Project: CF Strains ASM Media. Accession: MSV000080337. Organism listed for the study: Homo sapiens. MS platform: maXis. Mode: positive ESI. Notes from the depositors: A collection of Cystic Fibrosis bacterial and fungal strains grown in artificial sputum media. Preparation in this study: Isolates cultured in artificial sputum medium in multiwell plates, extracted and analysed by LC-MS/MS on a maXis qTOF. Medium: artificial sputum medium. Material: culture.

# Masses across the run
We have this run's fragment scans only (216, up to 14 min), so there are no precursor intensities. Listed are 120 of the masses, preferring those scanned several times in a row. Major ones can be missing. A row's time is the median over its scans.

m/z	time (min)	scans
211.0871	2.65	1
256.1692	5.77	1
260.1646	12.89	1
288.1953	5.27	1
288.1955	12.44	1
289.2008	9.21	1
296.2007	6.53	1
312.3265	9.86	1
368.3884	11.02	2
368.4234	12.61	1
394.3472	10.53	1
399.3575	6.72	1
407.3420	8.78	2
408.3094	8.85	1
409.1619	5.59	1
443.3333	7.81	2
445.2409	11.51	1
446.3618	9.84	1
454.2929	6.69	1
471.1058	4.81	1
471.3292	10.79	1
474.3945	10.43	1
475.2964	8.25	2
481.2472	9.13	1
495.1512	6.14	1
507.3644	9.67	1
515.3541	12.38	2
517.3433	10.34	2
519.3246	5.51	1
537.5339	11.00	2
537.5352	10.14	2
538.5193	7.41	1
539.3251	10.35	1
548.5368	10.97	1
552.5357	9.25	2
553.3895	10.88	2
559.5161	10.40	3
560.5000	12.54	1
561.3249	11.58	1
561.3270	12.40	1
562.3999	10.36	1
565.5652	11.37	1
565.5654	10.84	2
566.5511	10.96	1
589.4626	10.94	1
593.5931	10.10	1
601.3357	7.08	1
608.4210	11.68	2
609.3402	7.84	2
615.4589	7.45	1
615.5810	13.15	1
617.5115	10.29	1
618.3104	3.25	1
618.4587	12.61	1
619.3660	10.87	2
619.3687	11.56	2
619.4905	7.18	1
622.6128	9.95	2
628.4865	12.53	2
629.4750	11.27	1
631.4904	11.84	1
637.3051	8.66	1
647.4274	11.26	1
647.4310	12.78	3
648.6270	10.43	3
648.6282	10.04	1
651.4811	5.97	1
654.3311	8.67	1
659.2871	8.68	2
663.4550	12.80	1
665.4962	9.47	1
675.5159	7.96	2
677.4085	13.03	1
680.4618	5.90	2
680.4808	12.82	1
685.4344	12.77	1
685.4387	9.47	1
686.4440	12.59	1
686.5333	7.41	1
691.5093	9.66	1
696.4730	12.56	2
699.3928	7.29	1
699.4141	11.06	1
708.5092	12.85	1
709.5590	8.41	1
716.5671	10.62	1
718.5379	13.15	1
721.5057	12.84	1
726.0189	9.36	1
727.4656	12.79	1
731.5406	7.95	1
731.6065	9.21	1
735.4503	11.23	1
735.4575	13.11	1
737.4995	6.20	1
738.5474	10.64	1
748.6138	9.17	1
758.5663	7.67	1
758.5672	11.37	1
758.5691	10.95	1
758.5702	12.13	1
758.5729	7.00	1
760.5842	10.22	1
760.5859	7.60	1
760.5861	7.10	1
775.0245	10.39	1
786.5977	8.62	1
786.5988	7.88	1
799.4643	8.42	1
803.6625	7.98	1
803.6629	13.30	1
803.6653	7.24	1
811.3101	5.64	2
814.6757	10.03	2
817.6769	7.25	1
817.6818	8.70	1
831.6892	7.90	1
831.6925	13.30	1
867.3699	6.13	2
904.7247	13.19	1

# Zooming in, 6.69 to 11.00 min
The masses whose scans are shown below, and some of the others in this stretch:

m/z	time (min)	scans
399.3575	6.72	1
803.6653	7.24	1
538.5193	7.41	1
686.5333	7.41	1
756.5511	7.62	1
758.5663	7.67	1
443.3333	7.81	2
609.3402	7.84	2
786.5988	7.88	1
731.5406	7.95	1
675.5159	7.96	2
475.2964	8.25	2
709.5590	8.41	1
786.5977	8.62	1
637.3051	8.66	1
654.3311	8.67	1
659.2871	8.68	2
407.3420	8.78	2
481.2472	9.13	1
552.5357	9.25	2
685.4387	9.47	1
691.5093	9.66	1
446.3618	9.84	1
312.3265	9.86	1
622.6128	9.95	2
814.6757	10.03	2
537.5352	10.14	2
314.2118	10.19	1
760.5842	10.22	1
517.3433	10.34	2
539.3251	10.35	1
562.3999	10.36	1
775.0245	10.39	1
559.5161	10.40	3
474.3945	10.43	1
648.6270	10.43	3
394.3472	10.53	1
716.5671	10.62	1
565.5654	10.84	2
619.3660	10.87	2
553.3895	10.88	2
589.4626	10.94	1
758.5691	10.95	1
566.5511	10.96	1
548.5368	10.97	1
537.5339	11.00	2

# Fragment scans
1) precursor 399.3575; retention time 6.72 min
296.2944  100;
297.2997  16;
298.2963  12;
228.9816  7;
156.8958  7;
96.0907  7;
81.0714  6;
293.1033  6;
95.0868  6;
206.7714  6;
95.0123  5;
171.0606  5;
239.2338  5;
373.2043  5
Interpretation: Ion C23H47N2O3+, likely [M+H]+ of C23H46N2O3; structure open. Estimated probability 0.97.
Chance of each structure for C23H46N2O3 [M+H]+: pendecamaine, CCCCCCCCCCCCCCCC(=O)NCCC[N+](C)(C)CC(=O)[O-]: 0.50; none of these: 0.50
Peaks: 296.2944 C19H38NO+; 95.0868 C7H11+; 95.0123 C5H3O2+

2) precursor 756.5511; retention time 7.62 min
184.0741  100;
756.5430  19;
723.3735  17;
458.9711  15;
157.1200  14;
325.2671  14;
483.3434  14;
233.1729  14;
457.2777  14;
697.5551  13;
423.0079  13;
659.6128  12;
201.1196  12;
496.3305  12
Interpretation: [M+H]+ of PC 34:3, C42H78NO8P (rule-based lipid annotation).
Peaks: 697.5551 C41H78O6P+ (loss of CHNO2); 483.3434 C24H52O7P+; 233.1729 C12H25O4+; 184.0741 C5H15NO4P+

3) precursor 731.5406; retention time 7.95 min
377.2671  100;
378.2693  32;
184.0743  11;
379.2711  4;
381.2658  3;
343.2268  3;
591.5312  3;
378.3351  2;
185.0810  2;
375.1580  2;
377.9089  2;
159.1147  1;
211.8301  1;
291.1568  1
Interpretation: The ion is C42H76NaO8+. Estimated probability 0.94.

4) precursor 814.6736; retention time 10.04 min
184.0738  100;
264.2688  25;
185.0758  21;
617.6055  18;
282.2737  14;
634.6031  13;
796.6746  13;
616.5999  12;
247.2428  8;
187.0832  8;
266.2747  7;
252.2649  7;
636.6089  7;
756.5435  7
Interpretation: Formula only (level 4): ion C47H93NO7P+; adduct uncertain.
Peaks: 636.6089 C44H78NO+; 617.6055 C45H77+; 264.2688 C18H34N+; 247.2428 C18H31+; 184.0738 C5H15NO4P+

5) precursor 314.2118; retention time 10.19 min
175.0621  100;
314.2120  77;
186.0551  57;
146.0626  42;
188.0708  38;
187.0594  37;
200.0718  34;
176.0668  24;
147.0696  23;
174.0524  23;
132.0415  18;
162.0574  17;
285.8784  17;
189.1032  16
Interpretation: Ion C20H28NO2+, likely [M+H]+ of C20H27NO2; structure open. Some main peaks are unassigned, so the spectrum may be mixed.

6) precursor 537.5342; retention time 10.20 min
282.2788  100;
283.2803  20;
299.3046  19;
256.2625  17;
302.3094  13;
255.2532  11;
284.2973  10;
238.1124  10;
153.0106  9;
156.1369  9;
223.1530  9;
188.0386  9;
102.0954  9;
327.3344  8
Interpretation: Tentative composition C34H69N2O2+. This scan alone may not settle the call. Estimated probability 0.72.
Chance of each structure for C34H68N2O2 [M+H]+: N-[2-(hexadecanoylamino)ethyl]hexadecanamide, CCCCCCCCCCCCCCCC(=O)NCCNC(=O)CCCCCCCCCCCCCCC: 0.14; none of these: 0.86
Peaks: 327.3344 C20H43N2O+; 299.3046 C18H39N2O+; 284.2973 C18H38NO+; 282.2788 C18H36NO+; 256.2625 C16H34NO+

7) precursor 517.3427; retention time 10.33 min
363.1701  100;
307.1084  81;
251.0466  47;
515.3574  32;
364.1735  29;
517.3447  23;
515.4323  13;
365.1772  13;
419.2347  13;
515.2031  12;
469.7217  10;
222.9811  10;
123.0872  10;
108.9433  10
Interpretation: Ion C31H50O4P+, likely [M+H]+ of C31H49O4P; structure open. Estimated probability 0.88. Class: Organic phosphoric acids and derivatives. This scan alone may not settle the call.
Chance of each structure for C31H49O4P [M+H]+: CC(C)OP(=O)(Oc1ccc(C(C)(C)C)cc1C(C)(C)C)Oc1ccc(C(C)(C)C)cc1C(C)(C)C (in silico): 0.13; CCCOP(=O)(Oc1ccc(C(C)(C)C)cc1C(C)(C)C)Oc1ccc(C(C)(C)C)cc1C(C)(C)C (in silico): 0.06; none of these: 0.81
Peaks: 517.3447 C31H50O4P+ (precursor); 419.2347 C24H36O4P+ (loss of C7H14); 363.1701 C20H28O4P+; 307.1084 C16H20O4P+; 251.0466 C12H12O4P+

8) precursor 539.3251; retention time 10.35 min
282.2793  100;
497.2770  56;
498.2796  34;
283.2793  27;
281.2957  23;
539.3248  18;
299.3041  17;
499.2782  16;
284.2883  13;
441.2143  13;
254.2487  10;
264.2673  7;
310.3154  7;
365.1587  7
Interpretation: Elutes with scan 7, and together they fit one molecule, C31H49O4P, as [M+H]+ there and [M+Na]+ here. So this ion is probably C31H49NaO4P+.

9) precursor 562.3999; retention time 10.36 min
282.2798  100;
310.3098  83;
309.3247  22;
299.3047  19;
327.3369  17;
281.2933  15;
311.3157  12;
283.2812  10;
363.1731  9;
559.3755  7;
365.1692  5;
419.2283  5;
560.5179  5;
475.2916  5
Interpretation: Tentative composition C33H57NO4P+. Estimated probability 0.52.
Chance of each structure for C33H53O4P [M+NH4]+: bis(2,4-ditert-butylphenyl) pentyl phosphate, CCCCCOP(=O)(Oc1ccc(C(C)(C)C)cc1C(C)(C)C)Oc1ccc(C(C)(C)C)cc1C(C)(C)C: 0.12; none of these: 0.88
Peaks: 363.1731 C20H28O4P+; 310.3098 C20H40NO+; 282.2798 C18H36NO+

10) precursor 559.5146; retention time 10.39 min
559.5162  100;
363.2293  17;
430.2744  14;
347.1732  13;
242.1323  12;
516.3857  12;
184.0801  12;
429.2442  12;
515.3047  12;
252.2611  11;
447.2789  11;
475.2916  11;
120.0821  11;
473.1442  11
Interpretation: The ion is C34H68N2NaO2+. Another ion of the same compound would help confirm this.

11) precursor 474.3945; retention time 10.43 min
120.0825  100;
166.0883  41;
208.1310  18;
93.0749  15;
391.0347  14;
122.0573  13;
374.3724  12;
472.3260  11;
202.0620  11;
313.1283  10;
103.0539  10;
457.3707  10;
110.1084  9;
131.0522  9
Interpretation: The ion is C30H52NO3+. Some main peaks are unassigned, so the spectrum may be mixed.

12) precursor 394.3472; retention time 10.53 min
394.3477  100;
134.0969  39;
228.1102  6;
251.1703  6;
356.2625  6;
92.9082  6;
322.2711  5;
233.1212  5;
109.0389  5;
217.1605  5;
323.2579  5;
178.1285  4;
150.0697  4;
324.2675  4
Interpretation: [M+H]+ of C28H43N; a weak lead is DODPA, CC(C)(C)CC(C)(C)c1ccc(Nc2ccc(C(C)(C)CC(C)(C)C)cc2)cc1 or something close to it.

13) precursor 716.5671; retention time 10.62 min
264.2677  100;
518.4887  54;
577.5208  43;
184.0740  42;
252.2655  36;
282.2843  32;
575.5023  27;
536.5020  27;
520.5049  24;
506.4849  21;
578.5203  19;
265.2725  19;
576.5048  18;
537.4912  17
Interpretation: Mass differences fit C6H12O6 to 536.5020. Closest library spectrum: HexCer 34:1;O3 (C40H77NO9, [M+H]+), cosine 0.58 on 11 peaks; too weak to name it.

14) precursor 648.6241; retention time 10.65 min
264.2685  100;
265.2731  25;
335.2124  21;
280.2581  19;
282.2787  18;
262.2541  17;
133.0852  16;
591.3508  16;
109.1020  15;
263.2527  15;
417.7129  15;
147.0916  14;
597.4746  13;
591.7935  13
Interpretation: Tentative composition C42H82NO3+. This scan alone may not settle the call.

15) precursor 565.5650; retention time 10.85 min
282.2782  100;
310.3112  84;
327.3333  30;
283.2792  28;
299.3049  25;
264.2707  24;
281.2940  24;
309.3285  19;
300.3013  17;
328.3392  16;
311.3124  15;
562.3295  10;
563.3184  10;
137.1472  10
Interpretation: Tentative composition C36H73N2O2+. Estimated probability 0.57.
Chance of each structure for C36H72N2O2 [M+H]+: N-[2-(hexadecanoylamino)ethyl]octadecanamide, CCCCCCCCCCCCCCCCCC(=O)NCCNC(=O)CCCCCCCCCCCCCCC: 0.29; N-[4-(hexadecanoylamino)butyl]hexadecanamide, CCCCCCCCCCCCCCCC(=O)NCCCCNC(=O)CCCCCCCCCCCCCCC: 0.07; none of these: 0.64
Peaks: 310.3112 C20H40NO+; 309.3285 C20H41N2+; 299.3049 C18H39N2O+; 282.2782 C18H36NO+; 281.2940 C18H37N2+; 264.2707 C18H34N+

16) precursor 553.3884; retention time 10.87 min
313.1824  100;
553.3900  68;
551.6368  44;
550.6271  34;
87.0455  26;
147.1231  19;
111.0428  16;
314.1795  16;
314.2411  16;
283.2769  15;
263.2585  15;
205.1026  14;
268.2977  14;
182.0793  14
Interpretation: Tentative composition C30H58NaO5S+. This scan alone may not settle the call. Some main peaks are unassigned, so the spectrum may be mixed.

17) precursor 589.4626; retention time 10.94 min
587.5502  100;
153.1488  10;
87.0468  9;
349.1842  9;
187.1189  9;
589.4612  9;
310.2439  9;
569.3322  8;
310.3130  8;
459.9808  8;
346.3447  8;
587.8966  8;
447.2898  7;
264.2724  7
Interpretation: Not annotated.

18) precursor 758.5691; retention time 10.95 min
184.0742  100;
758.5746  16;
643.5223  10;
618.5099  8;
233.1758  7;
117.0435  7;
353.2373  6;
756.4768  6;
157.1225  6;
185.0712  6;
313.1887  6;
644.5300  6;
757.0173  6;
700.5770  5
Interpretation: Likely the lipid PC 34:2 (C42H80NO8P, [M+H]+). Estimated probability 0.81.
Peaks: 758.5746 C42H81NO8P+ (precursor); 643.5223 C41H72O3P+; 618.5099 C38H68NO5+; 233.1758 C12H25O4+; 157.1225 C9H17O2+

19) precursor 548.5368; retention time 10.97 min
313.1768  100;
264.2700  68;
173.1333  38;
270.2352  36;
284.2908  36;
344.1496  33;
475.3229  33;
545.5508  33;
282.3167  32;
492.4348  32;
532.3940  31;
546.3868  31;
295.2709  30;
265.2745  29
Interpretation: The ion is C36H70NO2+. This scan alone may not settle the call. Some main peaks are unassigned, so the spectrum may be mixed.

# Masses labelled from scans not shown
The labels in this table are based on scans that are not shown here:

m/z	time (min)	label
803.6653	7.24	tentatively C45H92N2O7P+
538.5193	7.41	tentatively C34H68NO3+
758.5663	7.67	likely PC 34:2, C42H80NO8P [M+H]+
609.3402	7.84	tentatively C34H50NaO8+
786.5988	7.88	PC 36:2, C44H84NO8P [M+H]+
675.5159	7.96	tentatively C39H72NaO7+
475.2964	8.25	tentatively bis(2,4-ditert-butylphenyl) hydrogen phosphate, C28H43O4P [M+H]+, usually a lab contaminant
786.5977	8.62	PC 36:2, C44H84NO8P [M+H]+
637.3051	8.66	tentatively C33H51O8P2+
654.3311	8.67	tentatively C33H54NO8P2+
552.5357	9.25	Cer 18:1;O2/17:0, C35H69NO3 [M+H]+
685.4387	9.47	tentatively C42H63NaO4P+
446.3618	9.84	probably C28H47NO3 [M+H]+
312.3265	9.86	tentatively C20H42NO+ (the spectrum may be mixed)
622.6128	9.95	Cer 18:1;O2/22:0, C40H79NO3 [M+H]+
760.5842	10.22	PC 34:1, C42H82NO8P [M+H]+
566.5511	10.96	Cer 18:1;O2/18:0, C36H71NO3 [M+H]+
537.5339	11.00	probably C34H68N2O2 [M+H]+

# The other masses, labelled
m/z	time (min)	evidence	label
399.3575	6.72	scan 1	probably C23H46N2O3 [M+H]+
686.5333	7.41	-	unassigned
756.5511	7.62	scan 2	PC 34:3, C42H78NO8P [M+H]+
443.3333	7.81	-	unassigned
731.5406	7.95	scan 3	C42H76NaO8+
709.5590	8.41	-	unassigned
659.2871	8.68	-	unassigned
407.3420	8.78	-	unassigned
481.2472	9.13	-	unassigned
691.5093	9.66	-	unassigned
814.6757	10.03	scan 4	C47H93NO7P+
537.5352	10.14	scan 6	tentatively C34H69N2O2+
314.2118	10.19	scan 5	probably C20H27NO2 [M+H]+ (the spectrum may be mixed)
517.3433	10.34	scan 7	probably C31H49O4P [M+H]+
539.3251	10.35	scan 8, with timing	probably [M+Na]+ of the molecule that gives 517.3433 (C31H49O4P)
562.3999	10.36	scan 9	tentatively C33H57NO4P+
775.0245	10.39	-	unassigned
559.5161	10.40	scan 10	probably C34H68N2NaO2+
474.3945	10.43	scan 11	probably C30H52NO3+ (the spectrum may be mixed)
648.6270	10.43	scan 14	tentatively C42H82NO3+
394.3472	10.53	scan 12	tentatively DODPA or an isomer, C28H43N [M+H]+, usually a lab contaminant
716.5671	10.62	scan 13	unassigned
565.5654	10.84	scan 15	tentatively C36H73N2O2+
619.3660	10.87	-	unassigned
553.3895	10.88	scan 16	tentatively C30H58NaO5S+ (the spectrum may be mixed)
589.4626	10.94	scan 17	unassigned
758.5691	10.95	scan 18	likely PC 34:2, C42H80NO8P [M+H]+
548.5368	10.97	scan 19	probably C36H70NO2+ (the spectrum may be mixed)

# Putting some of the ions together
- At 10.34 min, 2 masses probably come from one molecule, C31H49O4P: 517.3433 [M+H]+ and 539.3251 [M+Na]+.